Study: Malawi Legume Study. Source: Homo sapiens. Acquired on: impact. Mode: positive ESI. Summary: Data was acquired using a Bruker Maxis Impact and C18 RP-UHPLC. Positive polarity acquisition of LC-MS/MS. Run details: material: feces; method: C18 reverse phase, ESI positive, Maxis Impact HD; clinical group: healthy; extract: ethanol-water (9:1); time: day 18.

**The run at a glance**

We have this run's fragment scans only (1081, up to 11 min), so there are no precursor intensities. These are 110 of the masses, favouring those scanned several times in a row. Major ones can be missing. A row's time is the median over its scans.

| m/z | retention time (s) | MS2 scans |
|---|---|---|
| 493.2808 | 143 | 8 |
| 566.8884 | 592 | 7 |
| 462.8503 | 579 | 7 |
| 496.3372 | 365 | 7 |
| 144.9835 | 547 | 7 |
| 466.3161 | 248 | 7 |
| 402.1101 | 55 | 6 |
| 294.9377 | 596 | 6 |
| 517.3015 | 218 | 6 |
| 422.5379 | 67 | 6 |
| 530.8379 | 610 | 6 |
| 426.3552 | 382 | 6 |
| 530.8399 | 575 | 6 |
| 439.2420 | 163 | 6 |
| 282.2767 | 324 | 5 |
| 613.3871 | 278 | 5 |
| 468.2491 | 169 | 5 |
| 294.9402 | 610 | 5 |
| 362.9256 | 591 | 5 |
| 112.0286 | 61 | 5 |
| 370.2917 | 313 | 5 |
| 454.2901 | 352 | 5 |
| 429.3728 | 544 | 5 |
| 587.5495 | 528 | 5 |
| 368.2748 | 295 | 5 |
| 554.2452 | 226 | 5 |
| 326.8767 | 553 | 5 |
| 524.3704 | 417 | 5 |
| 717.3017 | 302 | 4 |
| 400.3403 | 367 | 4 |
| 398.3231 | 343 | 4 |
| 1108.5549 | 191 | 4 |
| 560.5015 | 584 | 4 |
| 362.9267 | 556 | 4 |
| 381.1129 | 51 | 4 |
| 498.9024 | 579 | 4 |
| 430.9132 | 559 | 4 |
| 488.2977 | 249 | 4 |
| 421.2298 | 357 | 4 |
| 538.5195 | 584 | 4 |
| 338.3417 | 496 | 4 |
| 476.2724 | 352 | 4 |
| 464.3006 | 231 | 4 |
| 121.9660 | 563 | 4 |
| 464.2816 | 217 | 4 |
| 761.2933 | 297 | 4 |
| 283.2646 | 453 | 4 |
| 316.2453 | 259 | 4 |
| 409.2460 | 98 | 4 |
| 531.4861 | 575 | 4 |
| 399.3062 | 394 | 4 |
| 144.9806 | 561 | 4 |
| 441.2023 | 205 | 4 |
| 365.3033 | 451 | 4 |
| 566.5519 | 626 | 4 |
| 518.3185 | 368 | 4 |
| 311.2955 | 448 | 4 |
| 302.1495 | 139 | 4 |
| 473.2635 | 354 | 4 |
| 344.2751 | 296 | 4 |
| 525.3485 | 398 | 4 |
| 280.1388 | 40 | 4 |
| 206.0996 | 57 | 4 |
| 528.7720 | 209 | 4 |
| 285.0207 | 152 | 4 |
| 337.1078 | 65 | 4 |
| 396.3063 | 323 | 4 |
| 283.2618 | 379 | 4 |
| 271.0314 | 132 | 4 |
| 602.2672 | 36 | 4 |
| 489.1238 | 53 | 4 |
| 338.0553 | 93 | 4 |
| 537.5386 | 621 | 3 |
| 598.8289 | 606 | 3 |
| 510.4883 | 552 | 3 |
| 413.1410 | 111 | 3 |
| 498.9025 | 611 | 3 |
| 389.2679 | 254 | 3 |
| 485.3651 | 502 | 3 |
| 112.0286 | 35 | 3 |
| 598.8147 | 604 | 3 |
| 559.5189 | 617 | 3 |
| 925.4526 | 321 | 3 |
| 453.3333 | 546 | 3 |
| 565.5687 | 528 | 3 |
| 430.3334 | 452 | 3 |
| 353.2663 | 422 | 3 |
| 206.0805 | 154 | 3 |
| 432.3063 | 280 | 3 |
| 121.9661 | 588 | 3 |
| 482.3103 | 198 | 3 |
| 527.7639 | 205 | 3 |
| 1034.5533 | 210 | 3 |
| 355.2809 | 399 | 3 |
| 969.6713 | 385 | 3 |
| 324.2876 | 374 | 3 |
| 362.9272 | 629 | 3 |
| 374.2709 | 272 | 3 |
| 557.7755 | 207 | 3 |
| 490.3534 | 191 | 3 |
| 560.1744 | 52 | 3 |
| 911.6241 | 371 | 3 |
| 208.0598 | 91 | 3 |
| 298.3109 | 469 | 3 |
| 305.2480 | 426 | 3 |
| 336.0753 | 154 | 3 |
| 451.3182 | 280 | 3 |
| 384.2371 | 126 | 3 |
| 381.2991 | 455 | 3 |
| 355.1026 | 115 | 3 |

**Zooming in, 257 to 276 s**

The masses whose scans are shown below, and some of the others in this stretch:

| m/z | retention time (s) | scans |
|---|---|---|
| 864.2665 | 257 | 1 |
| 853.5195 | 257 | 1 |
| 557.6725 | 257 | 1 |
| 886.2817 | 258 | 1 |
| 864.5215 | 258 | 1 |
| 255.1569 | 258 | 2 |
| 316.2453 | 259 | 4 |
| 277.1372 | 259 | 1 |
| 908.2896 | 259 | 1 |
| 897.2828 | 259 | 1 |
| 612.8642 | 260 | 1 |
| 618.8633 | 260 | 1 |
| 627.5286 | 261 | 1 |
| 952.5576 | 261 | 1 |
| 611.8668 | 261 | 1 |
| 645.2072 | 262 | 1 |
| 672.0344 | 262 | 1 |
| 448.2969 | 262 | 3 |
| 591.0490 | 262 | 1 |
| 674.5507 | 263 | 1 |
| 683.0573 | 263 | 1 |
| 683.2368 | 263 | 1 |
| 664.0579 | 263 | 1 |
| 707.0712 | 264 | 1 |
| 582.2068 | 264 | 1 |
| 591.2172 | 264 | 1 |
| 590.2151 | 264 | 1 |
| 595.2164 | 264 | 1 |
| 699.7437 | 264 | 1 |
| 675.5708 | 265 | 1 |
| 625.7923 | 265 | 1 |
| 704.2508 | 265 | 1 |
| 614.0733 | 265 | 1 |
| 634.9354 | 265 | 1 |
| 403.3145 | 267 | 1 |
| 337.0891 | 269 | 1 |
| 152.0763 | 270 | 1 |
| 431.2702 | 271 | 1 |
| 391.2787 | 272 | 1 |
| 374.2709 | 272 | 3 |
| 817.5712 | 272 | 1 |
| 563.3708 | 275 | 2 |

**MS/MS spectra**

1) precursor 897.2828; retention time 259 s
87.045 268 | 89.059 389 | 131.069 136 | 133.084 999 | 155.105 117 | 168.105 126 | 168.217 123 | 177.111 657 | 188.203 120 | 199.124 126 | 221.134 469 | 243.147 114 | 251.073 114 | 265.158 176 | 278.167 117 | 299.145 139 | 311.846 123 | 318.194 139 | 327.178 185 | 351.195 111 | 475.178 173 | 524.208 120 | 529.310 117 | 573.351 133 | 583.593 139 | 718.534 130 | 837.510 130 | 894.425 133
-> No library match. Formula: undetermined. By mass alone: 89.059 C4H9O2+, 87.045 C4H7O2+. Commonly read as 89.059 (polyethylene glycol unit), though other structures fit.

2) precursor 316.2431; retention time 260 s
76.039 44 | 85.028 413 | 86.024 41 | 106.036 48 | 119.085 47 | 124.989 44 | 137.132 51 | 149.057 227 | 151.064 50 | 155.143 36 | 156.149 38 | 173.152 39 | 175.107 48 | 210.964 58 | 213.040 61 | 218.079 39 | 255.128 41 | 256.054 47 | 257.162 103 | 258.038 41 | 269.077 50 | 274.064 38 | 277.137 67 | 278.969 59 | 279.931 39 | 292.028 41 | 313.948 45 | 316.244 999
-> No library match. Formula: undetermined. By mass alone: 156.149 C8H18N3+, 86.024 C3H4NO2+, 76.039 C2H6NO2+.

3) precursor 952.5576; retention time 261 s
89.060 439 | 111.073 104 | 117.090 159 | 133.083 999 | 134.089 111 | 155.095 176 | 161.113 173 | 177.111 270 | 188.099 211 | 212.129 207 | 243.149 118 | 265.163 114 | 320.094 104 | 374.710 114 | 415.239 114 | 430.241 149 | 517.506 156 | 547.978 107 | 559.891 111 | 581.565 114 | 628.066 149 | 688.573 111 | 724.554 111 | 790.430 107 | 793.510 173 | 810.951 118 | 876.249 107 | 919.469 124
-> Best ion formula, uncertain: C52H83KNO12+. Another ion of the same compound would help confirm this.

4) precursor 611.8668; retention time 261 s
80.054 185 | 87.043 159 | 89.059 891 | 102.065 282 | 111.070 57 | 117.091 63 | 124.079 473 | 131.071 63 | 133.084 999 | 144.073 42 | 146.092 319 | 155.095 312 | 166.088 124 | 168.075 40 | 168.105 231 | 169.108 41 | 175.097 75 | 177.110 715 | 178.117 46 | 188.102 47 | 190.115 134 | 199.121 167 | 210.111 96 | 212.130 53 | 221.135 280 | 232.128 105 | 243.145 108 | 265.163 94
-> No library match. Formula: undetermined. By mass alone: 166.088 C9H12NO2+, 102.065 C3H8N3O+, 89.059 C4H9O2+, 87.043 C4H7O2+. Commonly read as 89.059 (polyethylene glycol unit), though other structures fit.

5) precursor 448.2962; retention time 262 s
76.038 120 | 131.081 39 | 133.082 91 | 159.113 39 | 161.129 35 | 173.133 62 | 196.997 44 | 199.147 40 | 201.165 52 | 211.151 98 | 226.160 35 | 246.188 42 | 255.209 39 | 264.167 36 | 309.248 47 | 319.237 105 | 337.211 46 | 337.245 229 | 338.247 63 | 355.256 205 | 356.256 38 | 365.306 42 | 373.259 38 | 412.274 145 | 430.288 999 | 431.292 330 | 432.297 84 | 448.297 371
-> Best ion formula, uncertain: C28H38N3O2+. (p = 0.56).
Peak formulas, by exact mass:
  m/z 76.038 C2H6NO2+
  m/z 173.133 C13H17+
  m/z 199.147 C15H19+
  m/z 201.165 C15H21+
  m/z 319.237 C19H31N2O2+
  m/z 412.274 C28H34N3+ (2 H2O lost)
  m/z 430.288 C28H36N3O+ (H2O lost)
  m/z 448.297 C28H38N3O2+ (precursor)

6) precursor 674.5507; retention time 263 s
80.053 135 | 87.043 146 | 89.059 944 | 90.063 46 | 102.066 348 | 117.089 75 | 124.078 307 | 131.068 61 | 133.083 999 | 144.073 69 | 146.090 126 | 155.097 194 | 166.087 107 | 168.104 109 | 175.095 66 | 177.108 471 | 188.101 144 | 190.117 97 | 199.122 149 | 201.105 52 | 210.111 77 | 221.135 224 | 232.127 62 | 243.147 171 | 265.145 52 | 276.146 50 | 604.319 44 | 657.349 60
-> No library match. Formula: undetermined. By mass alone: 89.059 C4H9O2+, 87.043 C4H7O2+. Commonly read as 89.059 (polyethylene glycol unit), though other structures fit.

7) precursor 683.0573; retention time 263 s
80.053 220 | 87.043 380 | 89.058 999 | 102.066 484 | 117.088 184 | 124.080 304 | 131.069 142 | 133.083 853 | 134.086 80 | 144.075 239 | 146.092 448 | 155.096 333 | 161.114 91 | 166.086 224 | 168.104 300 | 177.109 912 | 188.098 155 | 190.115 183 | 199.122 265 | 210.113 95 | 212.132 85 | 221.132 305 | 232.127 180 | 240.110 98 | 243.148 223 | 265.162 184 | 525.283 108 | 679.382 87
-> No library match. Formula: undetermined. By mass alone: 146.092 C5H12N3O2+, 87.043 C4H7O2+.

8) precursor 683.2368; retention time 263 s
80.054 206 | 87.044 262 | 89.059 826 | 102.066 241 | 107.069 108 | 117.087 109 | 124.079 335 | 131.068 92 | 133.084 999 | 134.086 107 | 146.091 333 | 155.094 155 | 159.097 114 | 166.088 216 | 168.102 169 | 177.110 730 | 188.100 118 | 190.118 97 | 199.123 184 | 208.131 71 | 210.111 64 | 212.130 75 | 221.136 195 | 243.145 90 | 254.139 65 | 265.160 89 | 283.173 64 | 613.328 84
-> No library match. Formula: undetermined. By mass alone: 146.091 C5H12N3O2+, 107.069 C4H11O3+, 102.066 C3H8N3O+, 89.059 C4H9O2+, 87.044 C4H7O2+. Commonly read as 89.059 (polyethylene glycol unit), though other structures fit.

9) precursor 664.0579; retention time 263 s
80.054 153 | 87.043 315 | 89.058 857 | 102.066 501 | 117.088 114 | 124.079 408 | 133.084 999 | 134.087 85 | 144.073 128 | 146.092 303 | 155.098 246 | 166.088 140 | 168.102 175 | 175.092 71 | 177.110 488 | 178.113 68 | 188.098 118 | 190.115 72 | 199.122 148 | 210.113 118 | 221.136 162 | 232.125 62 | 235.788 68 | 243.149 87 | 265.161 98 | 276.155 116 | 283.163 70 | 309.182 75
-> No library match. Formula: undetermined. By mass alone: 89.058 C4H9O2+, 87.043 C4H7O2+. Commonly read as 89.058 (polyethylene glycol unit), though other structures fit.

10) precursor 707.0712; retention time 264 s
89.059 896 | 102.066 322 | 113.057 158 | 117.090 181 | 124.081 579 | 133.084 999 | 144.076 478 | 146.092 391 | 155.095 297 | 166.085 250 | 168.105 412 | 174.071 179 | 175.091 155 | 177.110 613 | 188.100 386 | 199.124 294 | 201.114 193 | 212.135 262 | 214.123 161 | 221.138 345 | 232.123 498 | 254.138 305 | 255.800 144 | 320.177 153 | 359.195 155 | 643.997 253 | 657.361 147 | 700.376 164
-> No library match. Formula: undetermined. By mass alone: 146.092 C5H12N3O2+, 89.059 C4H9O2+. Commonly read as 89.059 (polyethylene glycol unit), though other structures fit.

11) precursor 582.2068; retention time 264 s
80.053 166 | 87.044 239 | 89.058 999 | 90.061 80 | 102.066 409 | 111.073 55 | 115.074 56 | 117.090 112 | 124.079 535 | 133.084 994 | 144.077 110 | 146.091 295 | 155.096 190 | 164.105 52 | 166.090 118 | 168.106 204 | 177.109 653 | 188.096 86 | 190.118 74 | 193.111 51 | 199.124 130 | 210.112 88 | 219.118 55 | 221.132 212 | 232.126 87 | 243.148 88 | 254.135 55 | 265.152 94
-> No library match. Formula: undetermined. By mass alone: 146.091 C5H12N3O2+, 87.044 C4H7O2+.

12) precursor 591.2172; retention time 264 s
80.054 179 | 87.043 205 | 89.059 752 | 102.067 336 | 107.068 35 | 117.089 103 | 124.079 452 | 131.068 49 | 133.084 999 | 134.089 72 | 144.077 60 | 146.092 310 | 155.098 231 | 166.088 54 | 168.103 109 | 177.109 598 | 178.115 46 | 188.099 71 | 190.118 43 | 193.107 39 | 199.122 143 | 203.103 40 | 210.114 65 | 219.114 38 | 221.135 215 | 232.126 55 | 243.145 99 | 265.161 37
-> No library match. Formula: undetermined. By mass alone: 89.059 C4H9O2+, 87.043 C4H7O2+. Commonly read as 89.059 (polyethylene glycol unit), though other structures fit.

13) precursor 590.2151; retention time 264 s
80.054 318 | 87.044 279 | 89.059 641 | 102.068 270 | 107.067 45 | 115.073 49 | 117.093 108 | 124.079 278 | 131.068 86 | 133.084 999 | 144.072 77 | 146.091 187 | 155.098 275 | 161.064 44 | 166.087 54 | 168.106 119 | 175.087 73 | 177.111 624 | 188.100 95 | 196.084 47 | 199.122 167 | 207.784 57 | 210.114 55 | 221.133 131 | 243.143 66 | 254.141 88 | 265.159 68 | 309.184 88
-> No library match. Formula: undetermined. By mass alone: 146.091 C5H12N3O2+, 89.059 C4H9O2+, 87.044 C4H7O2+. Commonly read as 89.059 (polyethylene glycol unit), though other structures fit.

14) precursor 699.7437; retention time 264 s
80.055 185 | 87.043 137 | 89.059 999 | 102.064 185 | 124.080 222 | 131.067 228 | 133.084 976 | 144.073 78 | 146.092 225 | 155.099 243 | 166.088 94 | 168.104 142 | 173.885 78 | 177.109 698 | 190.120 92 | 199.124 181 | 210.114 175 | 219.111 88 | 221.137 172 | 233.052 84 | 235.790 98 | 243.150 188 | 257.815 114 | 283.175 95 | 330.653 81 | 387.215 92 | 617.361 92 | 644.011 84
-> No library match. Formula: undetermined. By mass alone: 146.092 C5H12N3O2+, 89.059 C4H9O2+, 87.043 C4H7O2+. Commonly read as 89.059 (polyethylene glycol unit), though other structures fit.

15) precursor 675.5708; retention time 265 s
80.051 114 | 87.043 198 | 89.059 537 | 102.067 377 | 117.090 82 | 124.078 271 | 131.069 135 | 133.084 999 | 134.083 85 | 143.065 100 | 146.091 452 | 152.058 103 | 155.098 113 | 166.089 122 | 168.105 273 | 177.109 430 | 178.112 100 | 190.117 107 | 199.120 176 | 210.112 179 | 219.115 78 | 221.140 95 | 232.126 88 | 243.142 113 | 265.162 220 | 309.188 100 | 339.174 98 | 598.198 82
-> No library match. Formula: undetermined. By mass alone: 146.091 C5H12N3O2+, 89.059 C4H9O2+, 87.043 C4H7O2+. Commonly read as 89.059 (polyethylene glycol unit), though other structures fit.

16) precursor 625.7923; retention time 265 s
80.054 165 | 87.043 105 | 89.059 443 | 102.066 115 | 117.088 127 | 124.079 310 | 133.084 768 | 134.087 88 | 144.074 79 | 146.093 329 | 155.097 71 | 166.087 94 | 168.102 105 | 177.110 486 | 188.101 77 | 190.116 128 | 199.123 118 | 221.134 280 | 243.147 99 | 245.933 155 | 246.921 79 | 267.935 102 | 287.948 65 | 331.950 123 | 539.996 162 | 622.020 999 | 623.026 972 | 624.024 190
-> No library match. Formula: undetermined. By mass alone: 89.059 C4H9O2+, 87.043 C4H7O2+. Commonly read as 89.059 (polyethylene glycol unit), though other structures fit.

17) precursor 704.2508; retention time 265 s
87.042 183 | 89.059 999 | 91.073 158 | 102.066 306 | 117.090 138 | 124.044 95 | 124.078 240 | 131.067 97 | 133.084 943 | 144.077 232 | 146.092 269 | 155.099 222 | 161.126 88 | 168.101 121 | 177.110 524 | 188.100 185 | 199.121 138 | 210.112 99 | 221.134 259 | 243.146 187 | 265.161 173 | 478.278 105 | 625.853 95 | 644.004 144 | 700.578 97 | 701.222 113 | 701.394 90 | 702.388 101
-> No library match. Candidate ion formulas, none certain: C31H36F2N7O10+, score 0.81. Top candidate: [M+H]+ of C31H35F2N7O10. If C31H36F2N7O10+: peaks explained: 199.121 C5H16FN4O3+, 188.100 C8H12F2N3+, 146.092 C5H12N3O2+, 144.077 C5H10N3O2+, 124.078 C4H11FNO2+, 102.066 C3H8N3O+.

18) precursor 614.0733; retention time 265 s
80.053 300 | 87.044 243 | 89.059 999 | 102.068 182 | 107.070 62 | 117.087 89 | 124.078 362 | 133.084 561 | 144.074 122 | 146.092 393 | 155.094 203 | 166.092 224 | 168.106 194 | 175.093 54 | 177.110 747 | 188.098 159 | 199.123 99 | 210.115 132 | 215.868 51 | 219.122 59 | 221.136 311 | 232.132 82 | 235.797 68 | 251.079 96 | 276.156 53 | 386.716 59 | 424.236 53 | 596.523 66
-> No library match. Formula: undetermined. By mass alone: 146.092 C5H12N3O2+, 107.070 C4H11O3+, 89.059 C4H9O2+, 87.044 C4H7O2+. Commonly read as 89.059 (polyethylene glycol unit), though other structures fit.

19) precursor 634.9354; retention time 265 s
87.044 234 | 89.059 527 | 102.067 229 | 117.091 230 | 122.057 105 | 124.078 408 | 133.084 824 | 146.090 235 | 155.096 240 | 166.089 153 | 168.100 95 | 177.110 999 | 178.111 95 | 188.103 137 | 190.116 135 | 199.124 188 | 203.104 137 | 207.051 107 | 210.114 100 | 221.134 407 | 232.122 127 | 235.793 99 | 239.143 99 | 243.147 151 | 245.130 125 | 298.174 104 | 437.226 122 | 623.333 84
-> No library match. Formula: undetermined. By mass alone: 89.059 C4H9O2+, 87.044 C4H7O2+. Commonly read as 89.059 (polyethylene glycol unit), though other structures fit.

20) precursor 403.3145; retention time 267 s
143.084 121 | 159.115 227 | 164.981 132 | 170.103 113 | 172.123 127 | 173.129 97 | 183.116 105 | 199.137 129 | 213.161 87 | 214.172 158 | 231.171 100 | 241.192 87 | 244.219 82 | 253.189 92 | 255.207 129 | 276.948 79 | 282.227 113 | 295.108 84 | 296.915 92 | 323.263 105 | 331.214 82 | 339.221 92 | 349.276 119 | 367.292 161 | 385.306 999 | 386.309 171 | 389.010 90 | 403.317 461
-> Best ion formula, uncertain: C21H43N2O5+. A better scan would help confirm this. (p = 0.72).
Peak formulas, by exact mass:
  m/z 173.129 C8H17N2O2+
  m/z 183.116 C14H15+
  m/z 213.161 C11H21N2O2+
  m/z 231.171 C11H23N2O3+
  m/z 241.192 C13H25N2O2+
  m/z 255.207 C14H27N2O2+
  m/z 385.306 C21H41N2O4+ (H2O lost)
  m/z 403.317 C21H43N2O5+ (precursor)

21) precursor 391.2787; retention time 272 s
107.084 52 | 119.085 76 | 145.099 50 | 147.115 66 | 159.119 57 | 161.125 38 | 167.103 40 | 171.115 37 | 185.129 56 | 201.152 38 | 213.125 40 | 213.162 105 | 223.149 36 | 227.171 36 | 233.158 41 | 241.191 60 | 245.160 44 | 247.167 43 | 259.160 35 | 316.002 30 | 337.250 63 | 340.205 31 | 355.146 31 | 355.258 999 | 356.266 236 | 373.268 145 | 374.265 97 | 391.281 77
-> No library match. Candidate ion formulas, none certain: C19H39N2O6+, score 0.24. Neutral losses: H2O to 373.268, 2 H2O to 355.258.

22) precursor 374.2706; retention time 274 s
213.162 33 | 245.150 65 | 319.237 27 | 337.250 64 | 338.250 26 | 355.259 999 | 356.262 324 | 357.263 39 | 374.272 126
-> Best ion formula, uncertain: C23H36NO3+. A better scan would help confirm this. Some main peaks are unassigned, so the spectrum may be mixed.

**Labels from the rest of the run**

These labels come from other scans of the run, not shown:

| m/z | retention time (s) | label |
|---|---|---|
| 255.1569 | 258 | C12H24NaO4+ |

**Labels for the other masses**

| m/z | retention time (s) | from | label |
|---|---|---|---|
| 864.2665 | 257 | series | likely a PEG-type polymer or detergent, in a series 44.026 Da apart in neutral mass |
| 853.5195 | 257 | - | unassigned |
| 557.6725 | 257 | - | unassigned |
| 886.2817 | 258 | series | likely a PEG-type polymer or detergent, in a series 44.026 Da apart in neutral mass |
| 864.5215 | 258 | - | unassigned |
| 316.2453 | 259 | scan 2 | unassigned |
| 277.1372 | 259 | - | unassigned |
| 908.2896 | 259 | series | likely a PEG-type polymer or detergent, in a series 44.026 Da apart in neutral mass |
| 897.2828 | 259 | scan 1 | unassigned |
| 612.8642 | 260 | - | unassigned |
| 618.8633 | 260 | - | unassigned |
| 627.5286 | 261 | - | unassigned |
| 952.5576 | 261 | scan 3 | tentatively C52H83KNO12+ |
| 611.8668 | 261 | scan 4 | unassigned |
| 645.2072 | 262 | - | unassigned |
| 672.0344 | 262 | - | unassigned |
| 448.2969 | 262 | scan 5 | tentatively C28H38N3O2+ |
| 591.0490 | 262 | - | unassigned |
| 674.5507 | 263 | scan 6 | unassigned |
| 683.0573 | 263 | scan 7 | unassigned |
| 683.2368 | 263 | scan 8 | unassigned |
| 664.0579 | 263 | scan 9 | unassigned |
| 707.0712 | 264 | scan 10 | unassigned |
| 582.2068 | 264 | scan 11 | unassigned |
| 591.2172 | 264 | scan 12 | unassigned |
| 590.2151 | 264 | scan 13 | unassigned |
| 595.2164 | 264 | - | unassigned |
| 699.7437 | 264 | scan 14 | unassigned |
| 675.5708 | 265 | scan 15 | unassigned |
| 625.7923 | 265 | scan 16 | unassigned |
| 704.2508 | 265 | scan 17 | unassigned |
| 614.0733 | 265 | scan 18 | unassigned |
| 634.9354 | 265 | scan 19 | unassigned |
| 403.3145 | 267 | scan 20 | tentatively C21H43N2O5+ |
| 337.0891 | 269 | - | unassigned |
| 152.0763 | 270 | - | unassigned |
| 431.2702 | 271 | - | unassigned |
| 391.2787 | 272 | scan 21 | unassigned |
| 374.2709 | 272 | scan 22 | tentatively C23H36NO3+ (the spectrum may be mixed) |
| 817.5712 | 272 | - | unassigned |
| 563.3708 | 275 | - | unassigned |